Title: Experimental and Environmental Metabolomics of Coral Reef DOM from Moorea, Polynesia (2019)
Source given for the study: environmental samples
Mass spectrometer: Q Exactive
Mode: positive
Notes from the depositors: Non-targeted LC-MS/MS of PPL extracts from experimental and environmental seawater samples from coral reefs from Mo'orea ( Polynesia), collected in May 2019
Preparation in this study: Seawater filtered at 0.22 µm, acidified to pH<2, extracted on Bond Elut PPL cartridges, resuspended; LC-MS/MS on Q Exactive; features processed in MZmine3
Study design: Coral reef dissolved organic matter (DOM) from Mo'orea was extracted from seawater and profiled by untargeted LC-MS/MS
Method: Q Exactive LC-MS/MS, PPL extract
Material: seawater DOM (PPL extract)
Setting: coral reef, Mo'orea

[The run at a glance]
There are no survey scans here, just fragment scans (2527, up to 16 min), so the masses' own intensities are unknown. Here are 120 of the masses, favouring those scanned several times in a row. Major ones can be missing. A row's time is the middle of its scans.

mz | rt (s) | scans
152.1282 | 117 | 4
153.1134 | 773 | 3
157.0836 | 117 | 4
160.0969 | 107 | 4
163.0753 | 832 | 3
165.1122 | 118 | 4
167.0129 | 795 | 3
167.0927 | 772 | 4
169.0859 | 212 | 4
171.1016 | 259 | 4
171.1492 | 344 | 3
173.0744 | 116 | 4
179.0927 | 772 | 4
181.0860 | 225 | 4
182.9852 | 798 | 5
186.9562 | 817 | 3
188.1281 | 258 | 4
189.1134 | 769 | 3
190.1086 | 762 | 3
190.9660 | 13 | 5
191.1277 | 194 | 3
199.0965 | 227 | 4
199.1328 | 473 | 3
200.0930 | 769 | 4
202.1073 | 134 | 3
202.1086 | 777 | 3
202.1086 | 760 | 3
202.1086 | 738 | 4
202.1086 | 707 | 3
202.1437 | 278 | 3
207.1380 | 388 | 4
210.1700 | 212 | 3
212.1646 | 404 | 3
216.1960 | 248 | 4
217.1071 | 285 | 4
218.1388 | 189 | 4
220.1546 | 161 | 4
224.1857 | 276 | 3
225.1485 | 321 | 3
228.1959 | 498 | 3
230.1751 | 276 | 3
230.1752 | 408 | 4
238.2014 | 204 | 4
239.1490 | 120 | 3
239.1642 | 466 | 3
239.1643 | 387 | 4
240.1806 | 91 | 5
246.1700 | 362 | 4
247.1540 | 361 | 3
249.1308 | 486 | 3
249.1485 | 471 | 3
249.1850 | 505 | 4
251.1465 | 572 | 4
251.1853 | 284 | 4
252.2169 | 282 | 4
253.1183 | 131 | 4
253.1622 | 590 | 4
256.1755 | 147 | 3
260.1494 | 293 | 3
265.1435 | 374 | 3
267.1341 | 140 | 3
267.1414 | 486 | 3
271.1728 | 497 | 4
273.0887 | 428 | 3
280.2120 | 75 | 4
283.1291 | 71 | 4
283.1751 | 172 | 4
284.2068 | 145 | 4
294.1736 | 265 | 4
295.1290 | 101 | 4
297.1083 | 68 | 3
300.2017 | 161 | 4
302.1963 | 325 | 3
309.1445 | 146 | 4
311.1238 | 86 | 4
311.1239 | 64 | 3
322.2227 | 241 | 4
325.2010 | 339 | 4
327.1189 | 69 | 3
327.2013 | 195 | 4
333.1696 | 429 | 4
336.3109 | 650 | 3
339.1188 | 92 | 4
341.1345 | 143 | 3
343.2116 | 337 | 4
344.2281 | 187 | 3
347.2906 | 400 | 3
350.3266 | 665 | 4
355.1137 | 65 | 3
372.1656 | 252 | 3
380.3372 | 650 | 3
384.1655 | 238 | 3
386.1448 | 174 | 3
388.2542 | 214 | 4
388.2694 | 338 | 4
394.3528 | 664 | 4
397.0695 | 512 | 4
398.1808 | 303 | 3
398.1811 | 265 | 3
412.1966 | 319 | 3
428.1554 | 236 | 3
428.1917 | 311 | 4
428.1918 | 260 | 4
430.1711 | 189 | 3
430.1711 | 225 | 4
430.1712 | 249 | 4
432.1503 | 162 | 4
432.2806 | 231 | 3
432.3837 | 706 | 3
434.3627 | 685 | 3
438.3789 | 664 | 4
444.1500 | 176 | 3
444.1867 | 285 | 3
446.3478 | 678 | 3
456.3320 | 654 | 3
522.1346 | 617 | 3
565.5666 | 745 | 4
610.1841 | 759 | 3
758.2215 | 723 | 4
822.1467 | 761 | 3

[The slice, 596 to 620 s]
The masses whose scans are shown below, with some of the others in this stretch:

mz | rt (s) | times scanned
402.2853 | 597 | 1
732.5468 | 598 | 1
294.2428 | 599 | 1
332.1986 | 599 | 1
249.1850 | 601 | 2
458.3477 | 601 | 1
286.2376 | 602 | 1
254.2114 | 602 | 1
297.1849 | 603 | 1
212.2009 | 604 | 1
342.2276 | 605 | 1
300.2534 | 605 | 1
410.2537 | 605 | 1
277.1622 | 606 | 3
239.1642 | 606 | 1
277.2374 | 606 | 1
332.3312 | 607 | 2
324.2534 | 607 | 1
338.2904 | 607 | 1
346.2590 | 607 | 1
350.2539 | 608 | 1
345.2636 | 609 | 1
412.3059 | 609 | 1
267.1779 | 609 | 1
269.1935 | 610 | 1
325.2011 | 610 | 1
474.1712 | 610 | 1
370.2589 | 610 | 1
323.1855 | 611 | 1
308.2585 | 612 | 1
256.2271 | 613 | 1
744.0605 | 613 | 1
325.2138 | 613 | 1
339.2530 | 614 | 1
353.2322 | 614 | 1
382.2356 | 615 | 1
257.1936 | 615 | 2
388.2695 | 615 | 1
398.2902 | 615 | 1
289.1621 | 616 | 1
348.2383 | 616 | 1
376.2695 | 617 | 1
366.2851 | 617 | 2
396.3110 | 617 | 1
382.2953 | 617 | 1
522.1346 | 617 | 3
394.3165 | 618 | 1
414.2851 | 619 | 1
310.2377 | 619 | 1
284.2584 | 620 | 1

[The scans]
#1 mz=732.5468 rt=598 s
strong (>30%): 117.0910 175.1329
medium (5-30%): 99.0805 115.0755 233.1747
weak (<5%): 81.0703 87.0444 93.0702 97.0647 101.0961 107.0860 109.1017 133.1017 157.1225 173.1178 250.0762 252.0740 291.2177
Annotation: Assigned product ions: 175.1329 C9H19O3+, 117.0910 C6H13O2+, 115.0755 C6H11O2+. [M+NH4]+ of C36H74O13; best candidate, uncertain: PPG (12), CC(O)COC(C)COC(C)COC(C)COC(C)COC(C)COC(C)COC(C)COC(C)COC(C)COC(C)COC(C)CO. Likely class: Organooxygen compounds.
Ranked candidates for C36H74O13 [M+NH4]+:
  0.67 PPG (12), CC(O)COC(C)COC(C)COC(C)COC(C)COC(C)COC(C)COC(C)COC(C)COC(C)COC(C)COC(C)CO
  0.05 OCCCOCCCOCCCOCCCOCCCOCCCOCCCOCCCOCCCOCCCOCCCOCCCO
  0.28 something else

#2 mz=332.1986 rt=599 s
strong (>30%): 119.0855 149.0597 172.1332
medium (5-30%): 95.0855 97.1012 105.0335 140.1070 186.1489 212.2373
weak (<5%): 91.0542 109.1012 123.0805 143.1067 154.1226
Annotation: Tentative composition C18H31KNO2+. Another ion of the same compound would help confirm this.

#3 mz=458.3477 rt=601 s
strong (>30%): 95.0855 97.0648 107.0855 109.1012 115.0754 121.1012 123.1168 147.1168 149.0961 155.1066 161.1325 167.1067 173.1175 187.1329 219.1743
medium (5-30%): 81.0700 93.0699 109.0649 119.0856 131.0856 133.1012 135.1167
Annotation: Assigned ions: 219.1743 C15H23O+, 187.1329 C10H19O3+, 173.1175 C9H17O3+, 155.1066 C9H15O2+, 115.0754 C6H11O2+, 109.1012 C8H13+. Tentative composition C25H48NO6+.

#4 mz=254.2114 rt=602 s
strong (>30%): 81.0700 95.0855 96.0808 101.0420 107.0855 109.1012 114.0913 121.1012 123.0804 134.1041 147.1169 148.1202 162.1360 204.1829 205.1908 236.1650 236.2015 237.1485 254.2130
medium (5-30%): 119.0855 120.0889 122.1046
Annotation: Tentative composition C15H28NO2+.

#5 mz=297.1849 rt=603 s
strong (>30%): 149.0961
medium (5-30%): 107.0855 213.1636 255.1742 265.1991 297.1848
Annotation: Fragments: 255.1742 C18H23O+, 213.1636 C16H21+, 149.0961 C10H13O+, 107.0855 C8H11+. Ion formula C20H25O2+; adduct and structure open.

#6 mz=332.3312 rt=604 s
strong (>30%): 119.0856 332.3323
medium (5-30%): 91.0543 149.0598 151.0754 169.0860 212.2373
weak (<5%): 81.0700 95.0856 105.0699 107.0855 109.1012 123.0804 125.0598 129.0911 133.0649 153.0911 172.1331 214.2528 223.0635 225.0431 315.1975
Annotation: Fragments: 212.2373 C14H30N+, 119.0856 C9H11+. [M]+ of C23H42N; a weak lead is dodecyl-[(4-ethylphenyl)methyl]-dimethylazanium, CCCCCCCCCCCC[N+](C)(C)Cc1ccc(CC)cc1 or something close to it. Likely class: Benzene and substituted derivatives.

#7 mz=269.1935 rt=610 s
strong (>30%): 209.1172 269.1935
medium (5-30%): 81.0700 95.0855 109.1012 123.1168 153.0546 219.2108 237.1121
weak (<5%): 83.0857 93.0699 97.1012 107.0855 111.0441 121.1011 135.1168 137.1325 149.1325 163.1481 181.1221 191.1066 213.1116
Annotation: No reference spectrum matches. Formula: undetermined. Fragments with one fitting formula: 149.1325 C11H17+, 123.1168 C9H15+, 109.1012 C8H13+, 95.0855 C7H11+, 81.0700 C6H9+.

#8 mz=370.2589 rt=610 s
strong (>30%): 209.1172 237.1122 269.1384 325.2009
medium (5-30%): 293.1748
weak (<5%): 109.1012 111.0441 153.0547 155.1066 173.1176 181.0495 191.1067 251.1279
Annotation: Fragment formulas: 325.2009 C18H29O5+, 209.1172 C12H17O3+. Tentative composition C20H36NO5+.

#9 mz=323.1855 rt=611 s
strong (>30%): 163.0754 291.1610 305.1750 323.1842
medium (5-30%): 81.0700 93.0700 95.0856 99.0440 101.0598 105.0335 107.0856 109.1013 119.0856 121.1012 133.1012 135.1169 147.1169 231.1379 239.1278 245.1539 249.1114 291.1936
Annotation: Tentative composition C18H27O5+.

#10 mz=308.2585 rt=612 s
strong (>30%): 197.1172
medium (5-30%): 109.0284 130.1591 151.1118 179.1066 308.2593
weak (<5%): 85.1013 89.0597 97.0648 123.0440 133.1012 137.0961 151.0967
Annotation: Tentative composition C19H34NO2+. A better scan would help confirm this. Some main peaks are unassigned, so the spectrum may be mixed.

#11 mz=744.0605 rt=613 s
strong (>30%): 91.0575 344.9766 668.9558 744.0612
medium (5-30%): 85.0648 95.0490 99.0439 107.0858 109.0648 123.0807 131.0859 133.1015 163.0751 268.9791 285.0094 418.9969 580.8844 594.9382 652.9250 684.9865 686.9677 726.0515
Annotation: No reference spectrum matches. Formula: undetermined. Losses from the precursor: H2O to 726.0515, C3H9N to 684.9865. Fragments with one fitting formula: 123.0807 C8H11O+, 107.0858 C8H11+, 99.0439 C5H7O2+, 95.0490 C6H7O+, 85.0648 C5H9O+.

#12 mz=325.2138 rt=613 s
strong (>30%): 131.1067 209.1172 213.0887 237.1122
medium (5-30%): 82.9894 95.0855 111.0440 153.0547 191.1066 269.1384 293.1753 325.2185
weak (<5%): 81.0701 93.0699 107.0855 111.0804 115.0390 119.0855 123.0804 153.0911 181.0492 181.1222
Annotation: Tentative composition C15H34O5P+. A better scan would help confirm this. Some main peaks are unassigned, so the spectrum may be mixed.

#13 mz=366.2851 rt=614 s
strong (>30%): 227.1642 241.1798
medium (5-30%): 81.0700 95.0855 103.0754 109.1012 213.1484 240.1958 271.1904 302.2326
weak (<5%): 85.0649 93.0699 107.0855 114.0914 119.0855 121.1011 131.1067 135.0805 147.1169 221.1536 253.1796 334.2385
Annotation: Tentative composition C18H40NO6+. A better scan would help confirm this. Some main peaks are unassigned, so the spectrum may be mixed.

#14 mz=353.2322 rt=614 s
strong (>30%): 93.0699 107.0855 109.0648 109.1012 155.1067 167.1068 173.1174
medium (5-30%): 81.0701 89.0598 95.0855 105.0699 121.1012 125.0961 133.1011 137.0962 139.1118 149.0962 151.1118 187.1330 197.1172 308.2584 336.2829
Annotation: Fragment formulas: 173.1174 C9H17O3+, 167.1068 C10H15O2+, 109.1012 C8H13+, 109.0648 C7H9O+. C20H33O5+; most likely C20H32O5 as [M+H]+. No structure assigned.

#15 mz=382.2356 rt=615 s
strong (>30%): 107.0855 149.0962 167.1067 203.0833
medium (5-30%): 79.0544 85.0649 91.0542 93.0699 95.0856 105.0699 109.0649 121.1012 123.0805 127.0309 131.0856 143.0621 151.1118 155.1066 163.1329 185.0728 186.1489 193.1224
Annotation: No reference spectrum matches. Candidate ion formulas, none certain: C17H37NO6P+ 0.12. Fragments with one fitting formula: 167.1067 C10H15O2+, 149.0962 C10H13O+, 131.0856 C10H11+, 109.0649 C7H9O+, 107.0855 C8H11+.

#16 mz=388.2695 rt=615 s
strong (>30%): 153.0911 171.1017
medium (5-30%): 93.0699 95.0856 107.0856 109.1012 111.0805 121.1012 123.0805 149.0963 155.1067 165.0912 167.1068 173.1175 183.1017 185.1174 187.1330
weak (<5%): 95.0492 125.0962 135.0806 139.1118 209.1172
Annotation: Fragment formulas: 171.1017 C9H15O3+, 153.0911 C9H13O2+. C20H38NO6+; most likely C20H34O6 as [M+NH4]+. No structure assigned.

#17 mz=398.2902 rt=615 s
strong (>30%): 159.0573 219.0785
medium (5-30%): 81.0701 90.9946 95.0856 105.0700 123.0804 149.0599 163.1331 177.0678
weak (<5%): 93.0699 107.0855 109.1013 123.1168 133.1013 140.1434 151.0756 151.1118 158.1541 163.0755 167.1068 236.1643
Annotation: Fragment formulas: 163.1331 C8H19O3+, 123.0804 C8H11O+, 95.0856 C7H11+. Tentative composition C22H40NO5+. Some main peaks are unassigned, so the spectrum may be mixed.

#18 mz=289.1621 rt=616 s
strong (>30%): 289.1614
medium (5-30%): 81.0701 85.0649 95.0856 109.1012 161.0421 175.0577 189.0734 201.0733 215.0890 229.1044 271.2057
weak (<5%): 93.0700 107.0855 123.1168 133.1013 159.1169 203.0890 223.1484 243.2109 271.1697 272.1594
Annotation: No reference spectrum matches. Candidate ion formulas, none certain: C18H25OS+ 0.20. Fragments with one fitting formula: 159.1169 C12H15+, 109.1012 C8H13+, 95.0856 C7H11+, 85.0649 C5H9O+, 81.0701 C6H9+.

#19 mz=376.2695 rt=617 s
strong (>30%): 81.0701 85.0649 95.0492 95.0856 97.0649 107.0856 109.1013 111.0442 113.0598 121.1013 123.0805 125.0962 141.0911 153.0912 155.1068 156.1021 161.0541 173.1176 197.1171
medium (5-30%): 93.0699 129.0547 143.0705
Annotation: Fragments: 141.0911 C8H13O2+, 95.0856 C7H11+. Tentative composition C19H38NO6+.

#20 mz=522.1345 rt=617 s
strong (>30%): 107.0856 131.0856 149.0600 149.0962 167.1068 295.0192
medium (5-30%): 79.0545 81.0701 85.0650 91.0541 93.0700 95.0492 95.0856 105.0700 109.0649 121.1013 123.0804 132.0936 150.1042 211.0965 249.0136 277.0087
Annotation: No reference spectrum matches. Formula: undetermined. Fragments with one fitting formula: 167.1068 C10H15O2+, 149.0962 C10H13O+, 131.0856 C10H11+, 121.1013 C9H13+, 107.0856 C8H11+.

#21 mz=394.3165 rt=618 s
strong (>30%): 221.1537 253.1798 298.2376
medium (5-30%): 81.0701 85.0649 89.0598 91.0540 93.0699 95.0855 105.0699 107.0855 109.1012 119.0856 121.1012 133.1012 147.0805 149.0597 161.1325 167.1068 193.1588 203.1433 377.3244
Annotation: Tentative composition C20H44NO6+. Another ion of the same compound would help confirm this.

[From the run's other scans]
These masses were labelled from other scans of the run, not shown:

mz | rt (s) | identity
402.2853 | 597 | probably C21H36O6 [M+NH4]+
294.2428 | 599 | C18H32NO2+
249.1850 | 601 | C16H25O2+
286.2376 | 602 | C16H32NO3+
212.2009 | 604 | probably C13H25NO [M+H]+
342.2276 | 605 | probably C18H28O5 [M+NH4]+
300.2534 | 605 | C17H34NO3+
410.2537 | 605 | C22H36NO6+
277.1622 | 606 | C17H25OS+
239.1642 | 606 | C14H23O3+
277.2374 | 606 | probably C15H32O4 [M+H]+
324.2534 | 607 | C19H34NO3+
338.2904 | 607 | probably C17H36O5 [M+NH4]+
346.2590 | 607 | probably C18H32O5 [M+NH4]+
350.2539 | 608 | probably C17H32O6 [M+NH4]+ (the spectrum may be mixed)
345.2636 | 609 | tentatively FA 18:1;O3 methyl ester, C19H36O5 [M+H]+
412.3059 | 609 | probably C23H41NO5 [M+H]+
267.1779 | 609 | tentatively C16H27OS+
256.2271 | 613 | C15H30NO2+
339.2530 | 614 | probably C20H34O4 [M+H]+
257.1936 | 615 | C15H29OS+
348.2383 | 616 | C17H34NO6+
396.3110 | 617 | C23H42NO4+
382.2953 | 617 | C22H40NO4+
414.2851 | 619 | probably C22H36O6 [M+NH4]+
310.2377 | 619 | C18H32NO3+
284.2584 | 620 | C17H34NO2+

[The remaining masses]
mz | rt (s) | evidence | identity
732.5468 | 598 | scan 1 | tentatively PPG (12), C36H74O13 [M+NH4]+, usually a lab contaminant
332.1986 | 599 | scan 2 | tentatively C18H31KNO2+
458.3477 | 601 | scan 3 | tentatively C25H48NO6+
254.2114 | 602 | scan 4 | tentatively C15H28NO2+
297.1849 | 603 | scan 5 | C20H25O2+
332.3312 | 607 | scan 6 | tentatively dodecyl-[(4-ethylphenyl)methyl]-dimethylazanium or an isomer, C23H42N [M]+, usually a lab contaminant
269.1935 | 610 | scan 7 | not assigned
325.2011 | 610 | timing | probably [M+H]+ of the molecule that gives 342.2276 (C18H28O5)
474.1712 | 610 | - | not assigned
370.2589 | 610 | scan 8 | tentatively C20H36NO5+
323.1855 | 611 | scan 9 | tentatively C18H27O5+
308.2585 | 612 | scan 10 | tentatively C19H34NO2+ (the spectrum may be mixed)
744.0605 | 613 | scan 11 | not assigned
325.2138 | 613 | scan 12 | tentatively C15H34O5P+ (the spectrum may be mixed)
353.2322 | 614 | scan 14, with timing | probably [M+H-H2O]+ of the molecule that gives 388.2695 (C20H34O6)
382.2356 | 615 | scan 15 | not assigned
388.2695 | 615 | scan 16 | probably C20H34O6 [M+NH4]+
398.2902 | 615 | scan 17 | tentatively C22H40NO5+ (the spectrum may be mixed)
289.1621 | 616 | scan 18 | not assigned
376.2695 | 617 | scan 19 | tentatively C19H38NO6+
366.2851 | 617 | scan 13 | tentatively C18H40NO6+ (the spectrum may be mixed)
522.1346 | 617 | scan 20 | not assigned
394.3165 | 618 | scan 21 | tentatively C20H44NO6+

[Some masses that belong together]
- At 605 s, 2 masses probably come from one molecule, C18H28O5: 342.2276 [M+NH4]+ and 325.2011 [M+H]+.
- At 615 s, 2 masses probably come from one molecule, C20H34O6: 388.2695 [M+NH4]+ and 353.2322 [M+H-H2O]+.